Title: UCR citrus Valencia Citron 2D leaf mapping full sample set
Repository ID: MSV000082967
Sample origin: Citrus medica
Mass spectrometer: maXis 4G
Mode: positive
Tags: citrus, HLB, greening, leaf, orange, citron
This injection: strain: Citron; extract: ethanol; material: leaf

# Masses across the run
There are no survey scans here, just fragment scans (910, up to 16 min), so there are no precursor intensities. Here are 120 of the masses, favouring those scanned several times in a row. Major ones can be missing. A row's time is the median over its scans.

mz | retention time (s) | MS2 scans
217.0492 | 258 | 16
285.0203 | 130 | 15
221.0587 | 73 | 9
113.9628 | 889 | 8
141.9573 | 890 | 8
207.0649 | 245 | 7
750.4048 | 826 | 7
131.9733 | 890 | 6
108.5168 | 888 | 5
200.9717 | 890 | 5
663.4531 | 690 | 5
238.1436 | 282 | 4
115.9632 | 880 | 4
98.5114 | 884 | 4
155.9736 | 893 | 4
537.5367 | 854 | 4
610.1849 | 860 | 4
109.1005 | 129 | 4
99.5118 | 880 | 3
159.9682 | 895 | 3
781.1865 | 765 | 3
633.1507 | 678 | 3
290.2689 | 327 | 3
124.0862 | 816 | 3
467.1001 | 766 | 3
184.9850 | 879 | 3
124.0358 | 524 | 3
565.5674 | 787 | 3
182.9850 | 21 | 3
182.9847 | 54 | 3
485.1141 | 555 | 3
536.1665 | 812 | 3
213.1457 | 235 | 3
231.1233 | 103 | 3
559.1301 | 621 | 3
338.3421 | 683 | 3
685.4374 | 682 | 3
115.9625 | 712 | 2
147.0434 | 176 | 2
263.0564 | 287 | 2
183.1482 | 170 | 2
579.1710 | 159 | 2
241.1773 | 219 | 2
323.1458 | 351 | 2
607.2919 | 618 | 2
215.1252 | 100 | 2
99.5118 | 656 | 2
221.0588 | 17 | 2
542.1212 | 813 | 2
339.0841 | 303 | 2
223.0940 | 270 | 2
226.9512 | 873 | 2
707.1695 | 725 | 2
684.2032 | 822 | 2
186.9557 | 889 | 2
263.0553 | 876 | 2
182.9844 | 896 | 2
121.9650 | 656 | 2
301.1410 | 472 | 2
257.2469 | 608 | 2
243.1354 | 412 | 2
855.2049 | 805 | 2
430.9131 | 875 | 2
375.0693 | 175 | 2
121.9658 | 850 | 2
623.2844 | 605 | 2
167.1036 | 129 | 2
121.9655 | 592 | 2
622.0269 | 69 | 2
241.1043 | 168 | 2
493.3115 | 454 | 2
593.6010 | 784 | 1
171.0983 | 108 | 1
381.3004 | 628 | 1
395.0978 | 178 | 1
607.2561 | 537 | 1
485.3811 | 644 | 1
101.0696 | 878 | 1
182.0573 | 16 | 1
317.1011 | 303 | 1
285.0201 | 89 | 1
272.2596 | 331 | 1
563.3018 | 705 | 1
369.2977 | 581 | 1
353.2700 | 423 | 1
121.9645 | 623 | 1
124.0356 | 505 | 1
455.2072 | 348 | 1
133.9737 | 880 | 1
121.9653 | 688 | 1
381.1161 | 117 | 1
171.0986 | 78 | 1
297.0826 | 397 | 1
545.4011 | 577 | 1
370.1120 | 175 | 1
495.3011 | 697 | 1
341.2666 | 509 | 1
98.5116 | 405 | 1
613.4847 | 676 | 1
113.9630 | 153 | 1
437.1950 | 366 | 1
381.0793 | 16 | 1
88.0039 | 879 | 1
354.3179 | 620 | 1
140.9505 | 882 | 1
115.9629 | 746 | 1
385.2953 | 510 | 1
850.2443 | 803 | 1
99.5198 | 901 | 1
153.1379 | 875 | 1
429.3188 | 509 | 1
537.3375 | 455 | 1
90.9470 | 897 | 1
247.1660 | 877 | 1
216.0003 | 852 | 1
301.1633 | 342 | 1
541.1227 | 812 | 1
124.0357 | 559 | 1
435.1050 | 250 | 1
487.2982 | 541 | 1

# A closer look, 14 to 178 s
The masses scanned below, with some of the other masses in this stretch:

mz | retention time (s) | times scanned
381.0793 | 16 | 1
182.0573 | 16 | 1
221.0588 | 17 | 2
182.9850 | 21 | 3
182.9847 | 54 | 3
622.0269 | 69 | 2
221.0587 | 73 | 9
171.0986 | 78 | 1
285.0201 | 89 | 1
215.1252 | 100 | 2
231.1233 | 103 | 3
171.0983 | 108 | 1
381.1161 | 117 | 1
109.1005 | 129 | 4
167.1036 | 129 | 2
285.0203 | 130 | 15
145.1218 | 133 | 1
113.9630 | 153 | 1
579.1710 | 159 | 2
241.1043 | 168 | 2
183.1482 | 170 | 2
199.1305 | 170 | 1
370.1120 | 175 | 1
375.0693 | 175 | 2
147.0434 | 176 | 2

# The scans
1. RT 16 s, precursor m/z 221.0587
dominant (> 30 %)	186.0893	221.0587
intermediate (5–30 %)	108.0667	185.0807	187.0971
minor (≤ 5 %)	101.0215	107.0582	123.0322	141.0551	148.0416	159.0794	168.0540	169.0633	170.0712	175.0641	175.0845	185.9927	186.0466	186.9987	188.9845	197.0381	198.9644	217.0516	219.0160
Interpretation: Ion C10H10ClN4+, likely [M+H]+ of C10H9ClN4; structure open. This scan alone may not settle the call. (p = 0.91).
Assigned peaks:
- 221.0587 C10H10ClN4+ (precursor)
- 185.0807 C10H9N4+ loss of HCl
Ranked candidates for C10H9ClN4 [M+H]+:
- 4-N-(6-chloropyridazin-3-yl)benzene-1,4-diamine, Nc1ccc(Nc2ccc(Cl)nn2)cc1, p=26%
- 4-N-(5-chloropyrimidin-2-yl)benzene-1,4-diamine, Nc1ccc(Nc2ncc(Cl)cn2)cc1, p=4%
- Nc1ccc(Nc2nccc(Cl)n2)cc1 (in silico), p=3%
- none of these, p=67%

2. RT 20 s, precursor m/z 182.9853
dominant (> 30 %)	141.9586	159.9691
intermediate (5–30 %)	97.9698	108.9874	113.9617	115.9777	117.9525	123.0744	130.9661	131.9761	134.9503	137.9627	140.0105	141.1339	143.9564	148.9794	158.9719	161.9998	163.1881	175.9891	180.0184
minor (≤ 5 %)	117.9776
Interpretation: Likely inorganic or metal-containing ion. (p = 0.80)

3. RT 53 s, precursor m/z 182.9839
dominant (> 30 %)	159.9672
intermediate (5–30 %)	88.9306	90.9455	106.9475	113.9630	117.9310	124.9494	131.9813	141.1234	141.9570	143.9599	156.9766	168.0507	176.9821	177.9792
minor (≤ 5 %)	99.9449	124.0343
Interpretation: Likely inorganic or metal-containing ion. (p = 0.80)

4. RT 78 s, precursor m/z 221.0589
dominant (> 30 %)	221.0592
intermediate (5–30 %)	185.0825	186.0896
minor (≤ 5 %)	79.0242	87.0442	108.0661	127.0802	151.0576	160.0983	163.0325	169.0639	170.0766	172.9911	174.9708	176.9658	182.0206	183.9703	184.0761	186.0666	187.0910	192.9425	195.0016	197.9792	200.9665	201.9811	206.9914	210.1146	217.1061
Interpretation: Ion C10H10ClN4+, likely [M+H]+ of C10H9ClN4; structure open. (p = 0.83).
Assigned peaks:
- 221.0592 C10H10ClN4+ (precursor)
- 185.0825 C10H9N4+ loss of HCl

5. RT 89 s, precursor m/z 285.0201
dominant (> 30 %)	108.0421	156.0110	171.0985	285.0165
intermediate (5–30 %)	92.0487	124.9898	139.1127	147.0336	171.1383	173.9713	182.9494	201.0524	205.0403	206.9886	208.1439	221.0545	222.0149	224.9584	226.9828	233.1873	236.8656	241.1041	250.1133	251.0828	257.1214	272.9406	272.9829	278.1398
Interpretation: Tentatively Sulfachloropyridazine, Nc1ccc(S(=O)(=O)Nc2ccc(Cl)nn2)cc1 (C10H9ClN4O2S, [M+H]+).

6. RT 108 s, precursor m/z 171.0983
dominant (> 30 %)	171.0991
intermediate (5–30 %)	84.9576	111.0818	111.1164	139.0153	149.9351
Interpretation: Best ion formula, uncertain: C7H16NaO3+. Another ion of the same compound would help confirm this.

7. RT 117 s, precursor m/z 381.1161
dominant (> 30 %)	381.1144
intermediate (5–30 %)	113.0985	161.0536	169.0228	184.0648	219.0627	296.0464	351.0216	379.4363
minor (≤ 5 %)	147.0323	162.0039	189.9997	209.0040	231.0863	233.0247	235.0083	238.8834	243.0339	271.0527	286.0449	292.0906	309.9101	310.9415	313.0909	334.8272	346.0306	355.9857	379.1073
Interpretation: Best ion formula, uncertain: C16H22NaO9+. This scan alone may not settle the call.

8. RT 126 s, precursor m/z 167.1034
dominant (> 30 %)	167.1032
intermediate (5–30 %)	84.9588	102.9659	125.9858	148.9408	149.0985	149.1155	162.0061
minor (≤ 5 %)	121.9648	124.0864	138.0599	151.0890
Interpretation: Best ion formula, uncertain: C8H16NaO2+. This scan alone may not settle the call.

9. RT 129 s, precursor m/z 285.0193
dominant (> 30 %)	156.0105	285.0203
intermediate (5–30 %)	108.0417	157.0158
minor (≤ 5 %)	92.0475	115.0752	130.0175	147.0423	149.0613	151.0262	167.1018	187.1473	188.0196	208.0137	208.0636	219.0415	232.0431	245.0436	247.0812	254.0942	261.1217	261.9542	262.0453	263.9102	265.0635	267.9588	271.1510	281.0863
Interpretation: Likely Sulfachloropyridazine, Nc1ccc(S(=O)(=O)Nc2ccc(Cl)nn2)cc1 (C10H9ClN4O2S, [M+H]+). (p = 0.74). Class: Benzene and substituted derivatives. This scan alone may not settle the call.
Assigned peaks:
- 285.0203 C10H10ClN4O2S+ (precursor)
- 156.0105 C6H6NO2S+ (*S(=O)(=O)c1ccc(N)cc1)
Ranked candidates for C10H9ClN4O2S [M+H]+:
- Sulfachloropyridazine, Nc1ccc(S(=O)(=O)Nc2ccc(Cl)nn2)cc1, p=74%
- Sulfaclozine, Nc1ccc(S(=O)(=O)Nc2cncc(Cl)n2)cc1, p=13%
- none of these, p=13%

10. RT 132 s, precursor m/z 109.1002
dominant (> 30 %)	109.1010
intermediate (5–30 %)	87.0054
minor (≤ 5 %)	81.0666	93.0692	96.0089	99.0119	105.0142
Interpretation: Best ion formula, uncertain: C8H13+. This scan alone may not settle the call.

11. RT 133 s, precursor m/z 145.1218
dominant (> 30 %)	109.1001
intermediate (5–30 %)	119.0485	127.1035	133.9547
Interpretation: Ion C8H17O2+, likely [M+H]+ of C8H16O2; structure open. (p = 0.90).
Assigned peaks:
- 109.1001 C8H13+ loss of 2 H2O

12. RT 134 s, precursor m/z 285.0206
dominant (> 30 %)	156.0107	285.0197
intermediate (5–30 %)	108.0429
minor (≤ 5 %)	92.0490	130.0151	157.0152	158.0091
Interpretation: Sulfachloropyridazine, Nc1ccc(S(=O)(=O)Nc2ccc(Cl)nn2)cc1; C10H9ClN4O2S, [M+H]+. No standard was run. (p = 0.90).
Assigned peaks:
- 285.0197 C10H10ClN4O2S+ (precursor)
- 156.0107 C6H6NO2S+ (*S(=O)(=O)c1ccc(N)cc1)
- 130.0151 C4H5ClN3+ (*Nc1ccc(Cl)nn1)
Ranked candidates for C10H9ClN4O2S [M+H]+:
- Sulfachloropyridazine, Nc1ccc(S(=O)(=O)Nc2ccc(Cl)nn2)cc1, p=90%
- Sulfaclozine, Nc1ccc(S(=O)(=O)Nc2cncc(Cl)n2)cc1, p=4%
- none of these, p=6%

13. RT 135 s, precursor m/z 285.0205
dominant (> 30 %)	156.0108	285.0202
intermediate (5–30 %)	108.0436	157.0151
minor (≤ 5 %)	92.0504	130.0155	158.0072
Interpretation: Sulfachloropyridazine, Nc1ccc(S(=O)(=O)Nc2ccc(Cl)nn2)cc1; C10H9ClN4O2S, [M+H]+. No standard was run. (p = 0.91).
Assigned peaks:
- 285.0202 C10H10ClN4O2S+ (precursor)
- 156.0108 C6H6NO2S+ (*S(=O)(=O)c1ccc(N)cc1)
- 108.0436 C6H6NO+
Ranked candidates for C10H9ClN4O2S [M+H]+:
- Sulfachloropyridazine, Nc1ccc(S(=O)(=O)Nc2ccc(Cl)nn2)cc1, p=91%
- Sulfaclozine, Nc1ccc(S(=O)(=O)Nc2cncc(Cl)n2)cc1, p=4%
- none of these, p=5%

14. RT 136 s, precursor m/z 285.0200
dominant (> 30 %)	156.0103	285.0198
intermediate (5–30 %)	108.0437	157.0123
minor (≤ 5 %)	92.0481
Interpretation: Sulfachloropyridazine, Nc1ccc(S(=O)(=O)Nc2ccc(Cl)nn2)cc1; C10H9ClN4O2S, [M+H]+. No standard was run. (p = 0.91). Class: Benzene and substituted derivatives.
Assigned peaks:
- 285.0198 C10H10ClN4O2S+ (precursor)
- 156.0103 C6H6NO2S+ (*S(=O)(=O)c1ccc(N)cc1)
- 108.0437 C6H6NO+
Ranked candidates for C10H9ClN4O2S [M+H]+:
- Sulfachloropyridazine, Nc1ccc(S(=O)(=O)Nc2ccc(Cl)nn2)cc1, p=91%
- Sulfaclozine, Nc1ccc(S(=O)(=O)Nc2cncc(Cl)n2)cc1, p=4%
- none of these, p=5%

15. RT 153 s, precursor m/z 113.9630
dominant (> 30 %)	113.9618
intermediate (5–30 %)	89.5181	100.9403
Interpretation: Probably not a sample metabolite as such: iron adduct ion, FeC2H4NO+. This scan alone may not settle the call. (p = 0.94)

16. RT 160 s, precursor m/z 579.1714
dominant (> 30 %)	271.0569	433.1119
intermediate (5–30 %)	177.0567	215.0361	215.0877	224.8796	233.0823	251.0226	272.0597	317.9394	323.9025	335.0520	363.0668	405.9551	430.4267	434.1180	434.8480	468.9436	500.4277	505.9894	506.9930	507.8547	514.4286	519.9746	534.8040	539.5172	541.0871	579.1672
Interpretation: Ion C27H31O14+, likely [M+H]+ of C27H30O14; structure open. (p = 0.83).
Assigned peaks:
- 579.1672 C27H31O14+ (precursor)
- 433.1119 C21H21O10+

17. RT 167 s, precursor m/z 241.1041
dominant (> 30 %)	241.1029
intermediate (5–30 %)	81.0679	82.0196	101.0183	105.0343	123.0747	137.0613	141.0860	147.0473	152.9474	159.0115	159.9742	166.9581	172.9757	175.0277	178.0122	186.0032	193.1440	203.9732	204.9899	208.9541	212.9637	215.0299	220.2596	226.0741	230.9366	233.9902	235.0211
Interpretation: Composition C10H18NaO5+; not identified further. Another ion of the same compound would help confirm this. Much of the strong signal is not assigned to this ion.

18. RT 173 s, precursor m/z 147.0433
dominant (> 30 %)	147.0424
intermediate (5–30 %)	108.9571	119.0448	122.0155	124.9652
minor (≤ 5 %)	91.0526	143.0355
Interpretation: Composition C9H7O2+; not identified further. This scan alone may not settle the call.

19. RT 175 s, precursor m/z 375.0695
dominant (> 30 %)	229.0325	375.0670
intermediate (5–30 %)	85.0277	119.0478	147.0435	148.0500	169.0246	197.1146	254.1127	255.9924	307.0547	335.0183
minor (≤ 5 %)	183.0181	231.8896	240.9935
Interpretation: Ion C16H16NaO9+, likely [M+Na]+ of C16H16O9; structure open. (p = 0.95).
Assigned peaks:
- 375.0670 C16H16NaO9+ (precursor)
- 169.0246 C9H6NaO2+
- 147.0435 C9H7O2+
- 119.0478 C8H7O+
- 85.0277 C4H5O2+
Ranked candidates for C16H16O9 [M+Na]+:
- COC(=O)C(CC(=O)O)C(OC(=O)C=Cc1ccc(O)cc1)C(=O)O (in silico), p=10%
- COC(=O)CC(C(=O)O)C(OC(=O)C=Cc1ccc(O)cc1)C(=O)O, p=9%
- none of these, p=81%

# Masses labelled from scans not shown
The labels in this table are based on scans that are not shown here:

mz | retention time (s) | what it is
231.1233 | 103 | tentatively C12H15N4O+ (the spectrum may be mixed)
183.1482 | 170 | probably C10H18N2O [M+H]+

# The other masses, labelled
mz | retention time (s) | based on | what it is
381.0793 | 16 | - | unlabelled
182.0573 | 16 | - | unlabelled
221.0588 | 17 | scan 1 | probably C10H9ClN4 [M+H]+
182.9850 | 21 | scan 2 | probably an inorganic or metal-containing ion
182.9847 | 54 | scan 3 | probably an inorganic or metal-containing ion
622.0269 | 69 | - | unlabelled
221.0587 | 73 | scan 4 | probably C10H9ClN4 [M+H]+
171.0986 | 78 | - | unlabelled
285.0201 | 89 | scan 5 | tentatively Sulfachloropyridazine, C10H9ClN4O2S [M+H]+, often an added standard
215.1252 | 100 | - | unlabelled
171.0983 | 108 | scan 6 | tentatively C7H16NaO3+
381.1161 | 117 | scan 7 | tentatively C16H22NaO9+
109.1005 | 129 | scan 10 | tentatively C8H13+
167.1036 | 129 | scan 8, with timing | probably [M+Na]+ of the molecule that gives 145.1218 (C8H16O2)
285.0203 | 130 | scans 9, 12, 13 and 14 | likely Sulfachloropyridazine, C10H9ClN4O2S [M+H]+, often an added standard
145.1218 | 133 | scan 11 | probably C8H16O2 [M+H]+
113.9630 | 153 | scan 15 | probably an iron adduct ion
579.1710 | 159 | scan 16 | probably C27H30O14 [M+H]+
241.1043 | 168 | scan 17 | probably C10H18NaO5+ (the spectrum may be mixed)
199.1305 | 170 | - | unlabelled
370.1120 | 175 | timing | probably [M+NH4]+ of the molecule that gives 375.0693 (C16H16O9)
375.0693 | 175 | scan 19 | probably C16H16O9 [M+Na]+
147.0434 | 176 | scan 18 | probably C9H7O2+

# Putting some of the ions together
- At 133 s, 2 masses probably come from one molecule, C8H16O2: 145.1218 [M+H]+ and 167.1036 [M+Na]+.
- At 175 s, 2 masses probably come from one molecule, C16H16O9: 375.0693 [M+Na]+ and 370.1120 [M+NH4]+.